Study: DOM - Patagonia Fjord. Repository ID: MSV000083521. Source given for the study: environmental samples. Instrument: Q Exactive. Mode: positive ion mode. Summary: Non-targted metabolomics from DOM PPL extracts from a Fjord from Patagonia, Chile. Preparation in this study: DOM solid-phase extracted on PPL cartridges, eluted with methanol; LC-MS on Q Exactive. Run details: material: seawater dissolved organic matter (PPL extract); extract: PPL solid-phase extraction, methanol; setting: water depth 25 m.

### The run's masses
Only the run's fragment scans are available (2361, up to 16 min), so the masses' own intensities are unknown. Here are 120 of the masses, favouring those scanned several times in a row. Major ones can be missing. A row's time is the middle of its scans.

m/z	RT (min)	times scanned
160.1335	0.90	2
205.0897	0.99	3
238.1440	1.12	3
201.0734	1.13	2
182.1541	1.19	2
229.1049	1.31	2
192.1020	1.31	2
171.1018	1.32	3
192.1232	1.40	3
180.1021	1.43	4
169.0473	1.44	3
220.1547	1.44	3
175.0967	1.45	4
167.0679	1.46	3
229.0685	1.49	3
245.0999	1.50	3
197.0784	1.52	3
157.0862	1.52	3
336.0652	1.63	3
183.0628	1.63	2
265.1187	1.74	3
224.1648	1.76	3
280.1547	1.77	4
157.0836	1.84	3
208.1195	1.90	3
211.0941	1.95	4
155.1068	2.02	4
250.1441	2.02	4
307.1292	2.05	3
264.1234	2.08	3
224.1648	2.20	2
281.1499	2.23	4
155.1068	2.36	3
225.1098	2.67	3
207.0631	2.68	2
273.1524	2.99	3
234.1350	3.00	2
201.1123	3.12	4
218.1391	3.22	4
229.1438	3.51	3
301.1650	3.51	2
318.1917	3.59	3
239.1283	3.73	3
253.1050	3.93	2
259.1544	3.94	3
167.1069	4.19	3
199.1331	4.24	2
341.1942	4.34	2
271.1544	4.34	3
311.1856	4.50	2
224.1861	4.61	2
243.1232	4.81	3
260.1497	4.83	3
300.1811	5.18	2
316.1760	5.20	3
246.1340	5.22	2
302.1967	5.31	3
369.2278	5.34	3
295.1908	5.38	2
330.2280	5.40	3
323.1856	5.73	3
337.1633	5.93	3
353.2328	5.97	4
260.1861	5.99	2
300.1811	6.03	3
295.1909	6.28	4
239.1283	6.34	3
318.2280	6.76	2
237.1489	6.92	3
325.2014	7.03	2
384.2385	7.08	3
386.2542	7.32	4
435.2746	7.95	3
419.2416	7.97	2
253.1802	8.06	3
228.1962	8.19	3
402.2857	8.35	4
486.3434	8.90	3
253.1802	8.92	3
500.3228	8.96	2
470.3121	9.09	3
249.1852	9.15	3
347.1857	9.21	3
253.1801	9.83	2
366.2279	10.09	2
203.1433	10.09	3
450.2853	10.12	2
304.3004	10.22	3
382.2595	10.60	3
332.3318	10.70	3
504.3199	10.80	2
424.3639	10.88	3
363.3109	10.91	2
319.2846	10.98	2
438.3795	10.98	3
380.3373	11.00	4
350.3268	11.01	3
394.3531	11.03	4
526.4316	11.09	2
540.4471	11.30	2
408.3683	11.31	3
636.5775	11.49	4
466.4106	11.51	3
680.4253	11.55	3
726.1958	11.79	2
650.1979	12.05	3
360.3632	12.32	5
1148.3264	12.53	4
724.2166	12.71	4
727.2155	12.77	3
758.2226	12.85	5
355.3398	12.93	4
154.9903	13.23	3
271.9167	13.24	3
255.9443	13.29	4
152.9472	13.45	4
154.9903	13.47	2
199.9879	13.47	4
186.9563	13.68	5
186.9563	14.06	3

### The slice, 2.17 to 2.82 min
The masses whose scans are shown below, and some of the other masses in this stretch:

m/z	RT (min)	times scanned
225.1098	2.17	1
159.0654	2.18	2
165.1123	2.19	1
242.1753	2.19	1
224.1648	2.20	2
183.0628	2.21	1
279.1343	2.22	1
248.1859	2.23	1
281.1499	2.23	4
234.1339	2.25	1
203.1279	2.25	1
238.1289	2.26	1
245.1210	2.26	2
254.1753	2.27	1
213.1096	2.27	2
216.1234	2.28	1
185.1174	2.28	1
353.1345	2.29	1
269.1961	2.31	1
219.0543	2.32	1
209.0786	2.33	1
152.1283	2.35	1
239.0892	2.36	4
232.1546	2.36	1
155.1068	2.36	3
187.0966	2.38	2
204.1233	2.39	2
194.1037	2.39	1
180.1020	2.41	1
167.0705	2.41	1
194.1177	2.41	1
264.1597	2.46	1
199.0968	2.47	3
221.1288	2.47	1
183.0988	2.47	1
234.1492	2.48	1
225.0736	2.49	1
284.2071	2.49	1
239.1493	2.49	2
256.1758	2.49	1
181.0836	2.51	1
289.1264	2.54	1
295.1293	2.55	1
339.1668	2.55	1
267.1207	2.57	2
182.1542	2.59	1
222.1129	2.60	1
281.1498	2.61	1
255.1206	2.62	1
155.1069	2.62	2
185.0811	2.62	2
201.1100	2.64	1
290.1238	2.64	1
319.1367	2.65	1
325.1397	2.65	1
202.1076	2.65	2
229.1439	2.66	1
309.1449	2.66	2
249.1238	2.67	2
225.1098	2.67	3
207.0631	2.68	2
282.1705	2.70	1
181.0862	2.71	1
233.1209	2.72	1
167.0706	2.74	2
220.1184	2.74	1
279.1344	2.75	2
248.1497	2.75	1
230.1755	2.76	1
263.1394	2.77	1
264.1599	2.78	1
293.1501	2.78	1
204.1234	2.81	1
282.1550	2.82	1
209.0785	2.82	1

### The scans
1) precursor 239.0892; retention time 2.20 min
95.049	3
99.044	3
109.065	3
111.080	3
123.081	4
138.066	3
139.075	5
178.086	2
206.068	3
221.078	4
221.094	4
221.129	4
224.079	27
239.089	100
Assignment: Ion formula probably C10H16NaO5+.

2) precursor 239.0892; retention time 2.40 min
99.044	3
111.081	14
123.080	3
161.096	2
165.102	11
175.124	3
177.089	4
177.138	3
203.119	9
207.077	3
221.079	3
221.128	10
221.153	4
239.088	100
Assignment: Ion formula C10H16NaO5+; adduct and structure open. This scan alone may not settle the call.

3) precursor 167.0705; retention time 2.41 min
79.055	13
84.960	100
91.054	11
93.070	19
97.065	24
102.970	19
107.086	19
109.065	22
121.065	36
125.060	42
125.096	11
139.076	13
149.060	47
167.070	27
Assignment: C9H11O3+; most likely C9H10O3 as [M+H]+. No structure assigned.
Chance of each structure for C9H10O3 [M+H]+: 3-phenyllactic acid, O=C(O)C(O)Cc1ccccc1: 0.06 | 3-[5-(hydroxymethyl)furan-2-yl]-2-methylprop-2-enal, CC(C=O)=Cc1ccc(CO)o1: 0.04 | none of these: 0.90
Assigned peaks: 167.070 precursor | 149.060 C9H9O2+ (H2O lost) | 139.076 C8H11O2+ (CO lost) | 125.060 C7H9O2+ (C2H2O lost) | 121.065 C8H9O+ (CH2O2 lost) | 109.065 C7H9O+ (C2H2O2 lost) | 97.065 C6H9O+ (C3H2O2 lost) | 93.070 C7H9+ (C2H2O3 lost) | 91.054 C7H7+ (C2H4O3 lost) | 79.055 C6H7+ (C3H4O3 lost)

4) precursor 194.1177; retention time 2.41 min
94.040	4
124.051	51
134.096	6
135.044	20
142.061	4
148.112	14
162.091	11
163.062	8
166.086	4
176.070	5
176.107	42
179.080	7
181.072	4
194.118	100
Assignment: C11H16NO2+; most likely C11H15NO2 as [M+H]+. No structure assigned.
Assigned peaks: 194.118 precursor | 176.107 C11H14NO+ (H2O lost) | 166.086 C9H12NO2+ (C2H4 lost) | 162.091 C10H12NO+ (CH4O lost) | 148.112 C10H14N+ (CH2O2 lost) | 135.044 C8H7O2+ (C3H9N lost) | 134.096 C9H12N+ (C2H4O2 lost)

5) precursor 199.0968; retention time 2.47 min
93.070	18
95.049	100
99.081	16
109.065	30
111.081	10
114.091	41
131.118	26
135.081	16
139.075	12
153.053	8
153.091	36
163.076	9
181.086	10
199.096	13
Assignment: C10H15O4+; most likely C10H14O4 as [M+H]+. No structure assigned.
Assigned peaks: 199.096 precursor | 181.086 C10H13O3+ (H2O lost) | 163.076 C10H11O2+ (2 H2O lost) | 153.091 C9H13O2+ (CH2O2 lost) | 139.075 C8H11O2+ (C2H4O2 lost) | 111.081 C7H11O+ (C3H4O3 lost) | 109.065 C7H9O+ (C3H6O3 lost) | 99.081 C6H11O+ | 95.049 C6H7O+ | 93.070 C7H9+

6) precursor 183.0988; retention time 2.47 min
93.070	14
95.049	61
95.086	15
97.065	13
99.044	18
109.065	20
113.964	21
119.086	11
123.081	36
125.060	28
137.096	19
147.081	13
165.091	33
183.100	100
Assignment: Small ions: 125.060 C7H9O2+, 109.065 C7H9O+.

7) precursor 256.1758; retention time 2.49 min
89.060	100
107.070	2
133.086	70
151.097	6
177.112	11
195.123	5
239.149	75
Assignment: C10H22O6, seen as [M+NH4]+; assigned to pentaethylene glycol, OCCOCCOCCOCCOCCO. Likely class: Organooxygen compounds.
Chance of each structure for C10H22O6 [M+NH4]+: pentaethylene glycol, OCCOCCOCCOCCOCCO: 0.91 | none of these: 0.09
Assigned peaks: 239.149 C10H23O6+ (NH3 lost) | 195.123 C8H19O5+ (C2H7NO lost) | 177.112 C8H17O4+ | 151.097 C6H15O4+ | 89.060 C4H9O2+

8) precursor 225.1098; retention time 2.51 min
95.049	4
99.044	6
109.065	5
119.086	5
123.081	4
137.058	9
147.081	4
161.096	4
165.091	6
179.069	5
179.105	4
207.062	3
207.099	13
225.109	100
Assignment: C10H18NaO4+; most likely C10H18O4 as [M+Na]+. No structure assigned.
Assigned peaks: 225.109 precursor | 207.099 C10H16NaO3+ (H2O lost) | 179.105 C9H16NaO2+ (CH2O2 lost) | 165.091 C10H13O2+ | 147.081 C10H11O+ | 137.058 C6H10NaO2+ (C4H8O2 lost) | 119.086 C9H11+ | 109.065 C7H9O+ | 99.044 C5H7O2+ | 95.049 C6H7O+

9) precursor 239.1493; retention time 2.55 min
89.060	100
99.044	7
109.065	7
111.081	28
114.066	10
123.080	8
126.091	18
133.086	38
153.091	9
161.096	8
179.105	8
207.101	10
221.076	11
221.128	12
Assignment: Comes out with scan 7, and together they fit one molecule, C10H22O6, as [M+NH4]+ there and [M+H]+ here. The ion is then C10H23O6+.
Assigned peaks: 153.091 C9H13O2+ | 111.081 C7H11O+ | 109.065 C7H9O+ | 99.044 C5H7O2+ | 89.060 C4H9O2+

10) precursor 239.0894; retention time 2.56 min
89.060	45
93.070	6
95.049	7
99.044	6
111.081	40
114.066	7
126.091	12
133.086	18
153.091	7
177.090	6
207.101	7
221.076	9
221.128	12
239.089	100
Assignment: C10H16NaO5+; most likely C10H16O5 as [M+Na]+. No structure assigned. This scan alone may not settle the call.
Assigned peaks: 239.089 precursor | 177.090 C9H14NaO2+ (CH2O3 lost) | 153.091 C9H13O2+ (CH3NaO3 lost) | 111.081 C7H11O+ | 99.044 C5H7O2+ | 95.049 C6H7O+ | 93.070 C7H9+ | 89.060 C4H9O2+

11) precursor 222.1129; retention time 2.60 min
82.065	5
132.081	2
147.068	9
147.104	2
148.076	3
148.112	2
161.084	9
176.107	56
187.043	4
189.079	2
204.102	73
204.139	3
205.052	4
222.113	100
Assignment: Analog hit: 5-Methylmellein | Cc1ccc(O)c2c1CC(C)OC2=O | [M+H]+ | delta +29.0265 | +CH3N. (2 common, 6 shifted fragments) Ion C12H16NO3+, neutral C12H15NO3. The scaffold is a hypothesis.
Assigned peaks: 222.113 precursor | 204.102 C12H14NO2+ (H2O lost) | 176.107 C11H14NO+ (CH2O2 lost) | 161.084 C10H11NO+• | 148.112 C10H14N+ (C2H2O3 lost)

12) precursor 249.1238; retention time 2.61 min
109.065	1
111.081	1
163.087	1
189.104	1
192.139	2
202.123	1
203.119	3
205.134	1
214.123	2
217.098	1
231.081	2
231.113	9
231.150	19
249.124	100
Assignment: Ion formula C13H17N2O3+; adduct and structure open.

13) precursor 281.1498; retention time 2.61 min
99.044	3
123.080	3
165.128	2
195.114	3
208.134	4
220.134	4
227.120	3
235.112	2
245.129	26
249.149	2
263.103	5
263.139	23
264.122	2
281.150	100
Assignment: Ion formula C14H21N2O4+; adduct and structure open.
Assigned peaks: 281.150 precursor | 263.139 C14H19N2O3+ (H2O lost) | 245.129 C14H17N2O2+ (2 H2O lost) | 220.134 C13H18NO2+ (CH3NO2 lost) | 208.134 C12H18NO2+ (C2H3NO2 lost) | 195.114 C10H15N2O2+ (C4H6O2 lost) | 165.128 C11H17O+ | 99.044 C5H7O2+

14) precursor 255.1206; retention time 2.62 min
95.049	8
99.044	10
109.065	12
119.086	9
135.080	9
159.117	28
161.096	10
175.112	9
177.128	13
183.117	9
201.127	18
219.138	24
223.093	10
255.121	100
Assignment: Ion formula probably C11H20NaO5+. The call may need more than this one scan.
Assigned peaks: 255.121 precursor | 161.096 C11H13O+ | 119.086 C9H11+ | 109.065 C7H9O+ | 99.044 C5H7O2+ | 95.049 C6H7O+

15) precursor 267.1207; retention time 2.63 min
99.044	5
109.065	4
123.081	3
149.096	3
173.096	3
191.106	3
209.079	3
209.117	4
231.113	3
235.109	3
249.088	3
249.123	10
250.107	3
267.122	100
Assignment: Ion formula probably C12H20NaO5+. Another ion of the same compound would help confirm this.
Assigned peaks: 267.122 precursor | 209.117 C12H17O3+ | 209.079 C9H14NaO4+ (C3H6O lost) | 191.106 C12H15O2+ | 173.096 C12H13O+ | 109.065 C7H9O+ | 99.044 C5H7O2+

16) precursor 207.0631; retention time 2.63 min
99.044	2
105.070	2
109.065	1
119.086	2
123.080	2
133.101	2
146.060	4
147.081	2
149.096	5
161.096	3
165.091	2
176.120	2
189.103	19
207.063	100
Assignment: Ion formula probably C9H12NaO4+.

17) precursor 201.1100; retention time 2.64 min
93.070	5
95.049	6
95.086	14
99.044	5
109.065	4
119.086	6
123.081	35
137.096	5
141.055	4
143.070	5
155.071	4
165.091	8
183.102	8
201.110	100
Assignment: Candidate ion formulas, none certain: C8H18NaO4+, score 0.22. Small ions: 155.071 C8H11O3+, 143.070 C7H11O3+, 141.055 C7H9O3+.

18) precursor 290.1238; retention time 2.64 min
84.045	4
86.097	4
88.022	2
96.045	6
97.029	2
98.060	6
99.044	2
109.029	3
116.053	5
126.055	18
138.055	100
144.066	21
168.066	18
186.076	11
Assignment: Ion formula C12H20NO7+; adduct and structure open. Likely class: Organooxygen compounds.
Assigned peaks: 186.076 C8H12NO4+ | 168.066 C8H10NO3+ | 144.066 C6H10NO3+ | 138.055 C7H8NO2+ | 126.055 C6H8NO2+ | 98.060 C5H8NO+ | 96.045 C5H6NO+ | 84.045 C4H6NO+

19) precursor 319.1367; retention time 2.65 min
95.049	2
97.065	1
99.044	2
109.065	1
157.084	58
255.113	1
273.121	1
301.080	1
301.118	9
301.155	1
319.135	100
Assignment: C12H24NaO8+; most likely C12H24O8 as [M+Na]+. No structure assigned.
Assigned peaks: 319.135 precursor | 157.084 C6H14NaO3+

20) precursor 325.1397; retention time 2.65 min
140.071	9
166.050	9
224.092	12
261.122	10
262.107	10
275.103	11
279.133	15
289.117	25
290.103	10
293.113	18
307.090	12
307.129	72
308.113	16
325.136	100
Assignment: Neutral losses: NH3 to 308.113, H2O to 307.129, CH4O to 293.113, 2 H2O to 289.117. Small ions: 140.071 C7H10NO2+.

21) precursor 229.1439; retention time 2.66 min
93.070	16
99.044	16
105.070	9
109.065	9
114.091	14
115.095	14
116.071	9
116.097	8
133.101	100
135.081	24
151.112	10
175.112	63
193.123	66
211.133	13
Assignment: C12H21O4+; most likely C12H20O4 as [M+H]+. No structure assigned.
Assigned peaks: 211.133 C12H19O3+ (H2O lost) | 193.123 C12H17O2+ (2 H2O lost) | 175.112 C12H15O+ (3 H2O lost) | 151.112 C10H15O+ (C2H6O3 lost) | 109.065 C7H9O+ | 105.070 C8H9+ | 99.044 C5H7O2+ | 93.070 C7H9+

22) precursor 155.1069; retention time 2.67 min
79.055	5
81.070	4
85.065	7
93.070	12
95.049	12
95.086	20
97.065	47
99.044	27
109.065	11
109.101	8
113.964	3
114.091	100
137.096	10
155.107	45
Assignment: C9H15O2+; most likely C9H14O2 as [M+H]+. No structure assigned.
Assigned peaks: 155.107 precursor | 137.096 C9H13O+ (H2O lost) | 109.101 C8H13+ (CH2O2 lost) | 109.065 C7H9O+ (C2H6O lost) | 99.044 C5H7O2+ (C4H8 lost) | 97.065 C6H9O+ (C3H6O lost) | 95.086 C7H11+ (C2H4O2 lost) | 95.049 C6H7O+ (C3H8O lost) | 93.070 C7H9+ (C2H6O2 lost) | 85.065 C5H9O+ (C4H6O lost) | 79.055 C6H7+ (C3H8O2 lost)

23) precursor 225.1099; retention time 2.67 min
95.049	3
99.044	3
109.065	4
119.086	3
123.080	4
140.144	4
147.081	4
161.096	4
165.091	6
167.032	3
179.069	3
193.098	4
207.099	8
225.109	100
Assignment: C10H18NaO4+; most likely C10H18O4 as [M+Na]+. No structure assigned.
Assigned peaks: 225.109 precursor | 207.099 C10H16NaO3+ (H2O lost) | 167.032 C6H8NaO4+ (C4H10 lost) | 165.091 C10H13O2+ | 147.081 C10H11O+ | 119.086 C9H11+ | 109.065 C7H9O+ | 99.044 C5H7O2+ | 95.049 C6H7O+

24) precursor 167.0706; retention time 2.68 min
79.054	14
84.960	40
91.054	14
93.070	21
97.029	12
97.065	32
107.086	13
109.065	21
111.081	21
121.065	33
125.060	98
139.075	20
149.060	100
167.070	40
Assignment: C9H11O3+; most likely C9H10O3 as [M+H]+. No structure assigned.
Assigned peaks: 167.070 precursor | 149.060 C9H9O2+ (H2O lost) | 139.075 C8H11O2+ (CO lost) | 125.060 C7H9O2+ (C2H2O lost) | 121.065 C8H9O+ (CH2O2 lost) | 111.081 C7H11O+ (C2O2 lost) | 109.065 C7H9O+ (C2H2O2 lost) | 97.065 C6H9O+ (C3H2O2 lost) | 97.029 C5H5O2+ (C4H6O lost) | 93.070 C7H9+ (C2H2O3 lost) | 91.054 C7H7+ (C2H4O3 lost) | 79.054 C6H7+ (C3H4O3 lost)

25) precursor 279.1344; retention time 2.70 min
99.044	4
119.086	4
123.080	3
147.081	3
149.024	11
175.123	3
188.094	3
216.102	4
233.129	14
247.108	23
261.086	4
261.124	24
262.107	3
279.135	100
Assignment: Ion formula C14H19N2O4+; adduct and structure open.
Assigned peaks: 279.135 precursor | 262.107 C14H16NO4+ (NH3 lost) | 261.124 C14H17N2O3+ (H2O lost) | 247.108 C13H15N2O3+ (CH4O lost) | 233.129 C13H17N2O2+ (CH2O2 lost) | 216.102 C13H14NO2+ (CH5NO2 lost) | 188.094 C11H12N2O+• | 175.123 C11H15N2+ | 149.024 C8H5O3+ | 147.081 C10H11O+ | 119.086 C9H11+ | 99.044 C5H7O2+

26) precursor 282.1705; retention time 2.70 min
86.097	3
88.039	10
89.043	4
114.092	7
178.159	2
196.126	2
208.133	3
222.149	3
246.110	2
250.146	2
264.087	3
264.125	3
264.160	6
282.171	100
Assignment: Ion formula C15H24NO4+; adduct and structure open.
Assigned peaks: 282.171 precursor | 264.160 C15H22NO3+ (H2O lost) | 222.149 C13H20NO2+ (C2H4O2 lost) | 208.133 C12H18NO2+ (C3H6O2 lost) | 178.159 C12H20N+ | 114.092 C6H12NO+ | 88.039 C3H6NO2+ | 86.097 C5H12N+

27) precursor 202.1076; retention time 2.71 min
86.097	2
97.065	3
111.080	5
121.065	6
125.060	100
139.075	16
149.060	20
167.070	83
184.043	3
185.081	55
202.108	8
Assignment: Ion formula C9H16NO4+; adduct and structure open.
Assigned peaks: 202.108 precursor | 185.081 C9H13O4+ (NH3 lost) | 167.070 C9H11O3+ (H2O + NH3 lost) | 149.060 C9H9O2+ (2 H2O + NH3 lost) | 139.075 C8H11O2+ (CH5NO2 lost) | 125.060 C7H9O2+ (C2H7NO2 lost) | 121.065 C8H9O+ | 111.080 C7H11O+ (C2H5NO3 lost)

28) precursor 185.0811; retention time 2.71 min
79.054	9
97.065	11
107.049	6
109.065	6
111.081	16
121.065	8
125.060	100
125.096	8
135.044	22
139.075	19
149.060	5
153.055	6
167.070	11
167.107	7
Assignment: Level 3: related to the [M+H]+ ion of Papyracillic acid A, C=C1C(C)C(C)(O)OC12OC(=O)C=C2OC, with -C2H2O (-42.0106 Da). (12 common, 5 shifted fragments) That gives C9H12O4 ([M+H]+). The formula is firmer than the structure.
Assigned peaks: 167.070 C9H11O3+ (H2O lost) | 153.055 C8H9O3+ (CH4O lost) | 149.060 C9H9O2+ (2 H2O lost) | 139.075 C8H11O2+ (CH2O2 lost) | 135.044 C8H7O2+ | 125.060 C7H9O2+ (C2H4O2 lost) | 121.065 C8H9O+ (CH2O2 + H2O lost) | 111.081 C7H11O+ (C2H2O3 lost) | 109.065 C7H9O+ (C2H4O3 lost) | 107.049 C7H7O+ (C2H6O3 lost) | 97.065 C6H9O+ (C3H4O3 lost) | 79.054 C6H7+

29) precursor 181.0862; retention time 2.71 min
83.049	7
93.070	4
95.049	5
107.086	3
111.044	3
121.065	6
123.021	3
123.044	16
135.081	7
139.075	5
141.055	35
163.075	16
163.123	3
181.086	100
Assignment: Ion formula C10H13O3+; adduct and structure open.
Assigned peaks: 181.086 precursor | 163.075 C10H11O2+ (H2O lost) | 141.055 C7H9O3+ (C3H4 lost) | 139.075 C8H11O2+ (C2H2O lost) | 123.044 C7H7O2+ (C3H6O lost) | 121.065 C8H9O+ (C2H4O2 lost) | 111.044 C6H7O2+ (C4H6O lost) | 107.086 C8H11+ (C2H2O3 lost) | 95.049 C6H7O+ (C4H6O2 lost) | 93.070 C7H9+ (C3H4O3 lost) | 83.049 C5H7O+ (C5H6O2 lost)

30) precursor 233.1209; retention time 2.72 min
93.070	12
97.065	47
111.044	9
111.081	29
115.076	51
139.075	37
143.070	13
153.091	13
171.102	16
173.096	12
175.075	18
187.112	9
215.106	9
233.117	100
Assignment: Candidate ion formulas, none certain: C11H21O3S+, score 0.88. Assuming C11H21O3S+: fragment formulas: 171.102 C9H15O3+, 153.091 C9H13O2+, 143.070 C7H11O3+, 139.075 C8H11O2+, 115.076 C6H11O2+, 111.081 C7H11O+, 111.044 C6H7O2+, 97.065 C6H9O+, 93.070 C7H9+.

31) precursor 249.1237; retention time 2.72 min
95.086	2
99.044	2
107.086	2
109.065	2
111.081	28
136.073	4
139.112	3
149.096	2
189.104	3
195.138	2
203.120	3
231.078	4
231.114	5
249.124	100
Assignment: Ion formula probably C13H17N2O3+.
Assigned peaks: 249.124 precursor | 139.112 C9H15O+ | 111.081 C7H11O+ | 109.065 C7H9O+ | 107.086 C8H11+ | 99.044 C5H7O2+ | 95.086 C7H11+

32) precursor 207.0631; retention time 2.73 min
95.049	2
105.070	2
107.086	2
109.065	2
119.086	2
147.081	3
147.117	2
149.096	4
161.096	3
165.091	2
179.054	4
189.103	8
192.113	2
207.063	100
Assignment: Appears at about the same time as scan 28, and together they fit one molecule, C9H12O4, as [M+H]+ there and [M+Na]+ here. From this scan alone: Small ions: 109.065 C7H9O+, 107.086 C8H11+, 105.070 C8H9+, 95.049 C6H7O+.

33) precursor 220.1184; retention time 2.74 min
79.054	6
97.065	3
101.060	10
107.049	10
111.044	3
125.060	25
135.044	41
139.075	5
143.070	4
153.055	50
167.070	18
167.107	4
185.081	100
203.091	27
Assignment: C9H18NO5+; most likely C9H14O5 as [M+NH4]+. No structure assigned.
Assigned peaks: 203.091 C9H15O5+ (NH3 lost) | 185.081 C9H13O4+ (H2O + NH3 lost) | 167.070 C9H11O3+ (2 H2O + NH3 lost) | 153.055 C8H9O3+ | 139.075 C8H11O2+ | 135.044 C8H7O2+ | 125.060 C7H9O2+ | 107.049 C7H7O+ | 101.060 C5H9O2+ | 79.054 C6H7+

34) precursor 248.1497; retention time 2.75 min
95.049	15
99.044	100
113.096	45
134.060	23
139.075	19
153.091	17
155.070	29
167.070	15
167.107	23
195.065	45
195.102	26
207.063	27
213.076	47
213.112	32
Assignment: Ion formula C11H22NO5+; adduct and structure open.
Assigned peaks: 213.112 C11H17O4+ (H2O + NH3 lost) | 195.102 C11H15O3+ (2 H2O + NH3 lost) | 167.107 C10H15O2+ | 167.070 C9H11O3+ | 155.070 C8H11O3+ | 153.091 C9H13O2+ | 139.075 C8H11O2+ | 113.096 C7H13O+ | 99.044 C5H7O2+ | 95.049 C6H7O+

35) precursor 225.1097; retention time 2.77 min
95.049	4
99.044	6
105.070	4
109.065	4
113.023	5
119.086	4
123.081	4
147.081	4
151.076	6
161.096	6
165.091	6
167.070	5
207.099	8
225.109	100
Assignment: C10H18NaO4+; most likely C10H18O4 as [M+Na]+. No structure assigned.
Assigned peaks: 225.109 precursor | 207.099 C10H16NaO3+ (H2O lost) | 165.091 C10H13O2+ | 151.076 C9H11O2+ | 147.081 C10H11O+ | 119.086 C9H11+ | 113.023 C5H5O3+ | 109.065 C7H9O+ | 105.070 C8H9+ | 99.044 C5H7O2+ | 95.049 C6H7O+

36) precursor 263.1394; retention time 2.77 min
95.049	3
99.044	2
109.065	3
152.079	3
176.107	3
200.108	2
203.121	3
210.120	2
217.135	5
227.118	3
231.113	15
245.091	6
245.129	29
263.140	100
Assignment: C14H19N2O3+; most likely C14H18N2O3 as [M+H]+. No structure assigned.
Assigned peaks: 263.140 precursor | 245.129 C14H17N2O2+ (H2O lost) | 231.113 C13H15N2O2+ (CH4O lost) | 227.118 C14H15N2O+ (2 H2O lost) | 200.108 C13H14NO+ (CH5NO2 lost) | 176.107 C11H14NO+ (C3H5NO2 lost) | 109.065 C7H9O+ | 99.044 C5H7O2+ | 95.049 C6H7O+

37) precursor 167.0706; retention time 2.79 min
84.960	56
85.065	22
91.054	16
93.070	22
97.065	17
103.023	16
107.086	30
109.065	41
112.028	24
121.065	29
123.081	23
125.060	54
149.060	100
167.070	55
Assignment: C9H11O3+; most likely C9H10O3 as [M+H]+. No structure assigned.
Assigned peaks: 167.070 precursor | 149.060 C9H9O2+ (H2O lost) | 125.060 C7H9O2+ (C2H2O lost) | 121.065 C8H9O+ (CH2O2 lost) | 109.065 C7H9O+ (C2H2O2 lost) | 97.065 C6H9O+ (C3H2O2 lost) | 93.070 C7H9+ (C2H2O3 lost) | 91.054 C7H7+ (C2H4O3 lost) | 85.065 C5H9O+ (C4H2O2 lost)

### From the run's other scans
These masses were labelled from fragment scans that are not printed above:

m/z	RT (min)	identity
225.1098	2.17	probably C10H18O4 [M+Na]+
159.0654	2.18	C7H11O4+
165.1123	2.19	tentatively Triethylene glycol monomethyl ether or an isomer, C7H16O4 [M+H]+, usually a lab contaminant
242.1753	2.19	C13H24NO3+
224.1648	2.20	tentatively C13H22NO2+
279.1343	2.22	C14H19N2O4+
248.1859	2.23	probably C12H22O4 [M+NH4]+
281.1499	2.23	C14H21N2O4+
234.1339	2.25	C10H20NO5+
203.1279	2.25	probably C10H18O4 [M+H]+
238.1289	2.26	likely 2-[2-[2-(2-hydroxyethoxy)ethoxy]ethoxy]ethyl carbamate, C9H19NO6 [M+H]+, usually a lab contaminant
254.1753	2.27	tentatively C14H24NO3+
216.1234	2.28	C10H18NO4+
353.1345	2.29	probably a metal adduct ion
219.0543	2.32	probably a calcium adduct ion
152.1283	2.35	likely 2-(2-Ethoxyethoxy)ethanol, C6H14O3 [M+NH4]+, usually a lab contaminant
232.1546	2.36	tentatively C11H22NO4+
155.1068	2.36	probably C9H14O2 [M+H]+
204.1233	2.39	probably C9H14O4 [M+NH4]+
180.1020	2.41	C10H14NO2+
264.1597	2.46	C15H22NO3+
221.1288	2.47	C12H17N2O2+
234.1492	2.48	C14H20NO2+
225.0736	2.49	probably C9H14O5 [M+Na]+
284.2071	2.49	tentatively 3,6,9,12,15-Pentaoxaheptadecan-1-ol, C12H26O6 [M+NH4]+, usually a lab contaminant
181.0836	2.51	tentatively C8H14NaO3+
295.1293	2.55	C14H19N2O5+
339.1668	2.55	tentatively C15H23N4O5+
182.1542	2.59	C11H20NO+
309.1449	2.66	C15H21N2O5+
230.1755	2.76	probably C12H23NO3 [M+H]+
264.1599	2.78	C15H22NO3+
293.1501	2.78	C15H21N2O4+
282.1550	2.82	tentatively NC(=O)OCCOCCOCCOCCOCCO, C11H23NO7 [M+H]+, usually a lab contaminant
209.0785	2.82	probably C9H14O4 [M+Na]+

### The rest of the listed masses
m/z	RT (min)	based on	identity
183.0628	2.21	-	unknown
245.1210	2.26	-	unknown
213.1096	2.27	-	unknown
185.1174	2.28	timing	probably [M+H-H2O]+ of the molecule that gives 203.1279 (C10H18O4)
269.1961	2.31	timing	probably [2M+H]+ of the molecule that gives 152.1283 (likely 2-(2-Ethoxyethoxy)ethanol), usually a lab contaminant
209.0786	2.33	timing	probably [M+Na]+ of the molecule that gives 204.1233 (C9H14O4)
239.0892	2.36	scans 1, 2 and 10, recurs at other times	probably C10H16O5 [M+Na]+ (perhaps background, or a peak's tail)
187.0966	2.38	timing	probably [M+H]+ of the molecule that gives 204.1233 (C9H14O4)
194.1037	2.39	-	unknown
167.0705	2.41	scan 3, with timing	probably [M+H-2H2O]+ of the molecule that gives 225.0736 (C9H14O5)
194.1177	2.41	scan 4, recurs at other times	probably C11H15NO2 [M+H]+ (perhaps background, or a peak's tail)
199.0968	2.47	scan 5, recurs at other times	probably C10H14O4 [M+H]+ (perhaps background, or a peak's tail)
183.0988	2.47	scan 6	unknown
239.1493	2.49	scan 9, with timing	probably [M+H]+ of the molecule that gives 256.1758 (pentaethylene glycol), usually a lab contaminant
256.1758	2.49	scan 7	pentaethylene glycol, C10H22O6 [M+NH4]+, usually a lab contaminant
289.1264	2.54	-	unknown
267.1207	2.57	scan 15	tentatively C12H20NaO5+
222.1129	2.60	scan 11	probably C12H15NO3 [M+H]+
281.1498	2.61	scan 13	C14H21N2O4+
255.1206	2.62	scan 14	tentatively C11H20NaO5+
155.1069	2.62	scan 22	probably C9H14O2 [M+H]+
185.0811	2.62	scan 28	probably C9H12O4 [M+H]+
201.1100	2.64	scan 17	unknown
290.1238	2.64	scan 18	C12H20NO7+
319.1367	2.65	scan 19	probably C12H24O8 [M+Na]+
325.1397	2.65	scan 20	unknown
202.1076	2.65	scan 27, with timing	probably [M+NH4]+ of the molecule that gives 185.0811 (C9H12O4)
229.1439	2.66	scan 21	probably C12H20O4 [M+H]+
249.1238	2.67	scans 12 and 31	probably C13H17N2O3+
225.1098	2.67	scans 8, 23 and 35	probably C10H18O4 [M+Na]+
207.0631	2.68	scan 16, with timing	probably [M+Na]+ of the molecule that gives 185.0811 (C9H12O4)
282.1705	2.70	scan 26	C15H24NO4+
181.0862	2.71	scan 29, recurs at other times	C10H13O3+ (perhaps background, or a peak's tail)
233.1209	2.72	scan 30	unknown
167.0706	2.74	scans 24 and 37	probably C9H10O3 [M+H]+
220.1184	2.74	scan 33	probably C9H14O5 [M+NH4]+
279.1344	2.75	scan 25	C14H19N2O4+
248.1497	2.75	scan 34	C11H22NO5+
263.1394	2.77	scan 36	probably C14H18N2O3 [M+H]+
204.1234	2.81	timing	probably [M+NH4]+ of the molecule that gives 209.0785 (C9H14O4)

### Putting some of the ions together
- At 2.25 min, 2 masses probably come from one molecule, C10H18O4: 203.1279 [M+H]+ and 185.1174 [M+H-H2O]+.
- At 2.35 min, 2 masses probably come from one molecule, likely 2-(2-Ethoxyethoxy)ethanol (C6H14O3), usually a lab contaminant: 152.1283 [M+NH4]+ and 269.1961 [2M+H]+.
- At 2.39 min, 3 masses probably come from one molecule, C9H14O4: 204.1233 [M+NH4]+, 187.0966 [M+H]+ and 209.0786 [M+Na]+.
- At 2.49 min, 2 masses probably come from one molecule, C9H14O5: 225.0736 [M+Na]+ and 167.0705 [M+H-2H2O]+.
- At 2.49 min, 2 masses probably come from one molecule, pentaethylene glycol (C10H22O6), usually a lab contaminant: 256.1758 [M+NH4]+ and 239.1493 [M+H]+.
- At 2.62 min, 3 masses probably come from one molecule, C9H12O4: 185.0811 [M+H]+, 207.0631 [M+Na]+ and 202.1076 [M+NH4]+.
- At 2.82 min, 2 masses probably come from one molecule, C9H14O4: 209.0785 [M+Na]+ and 204.1234 [M+NH4]+.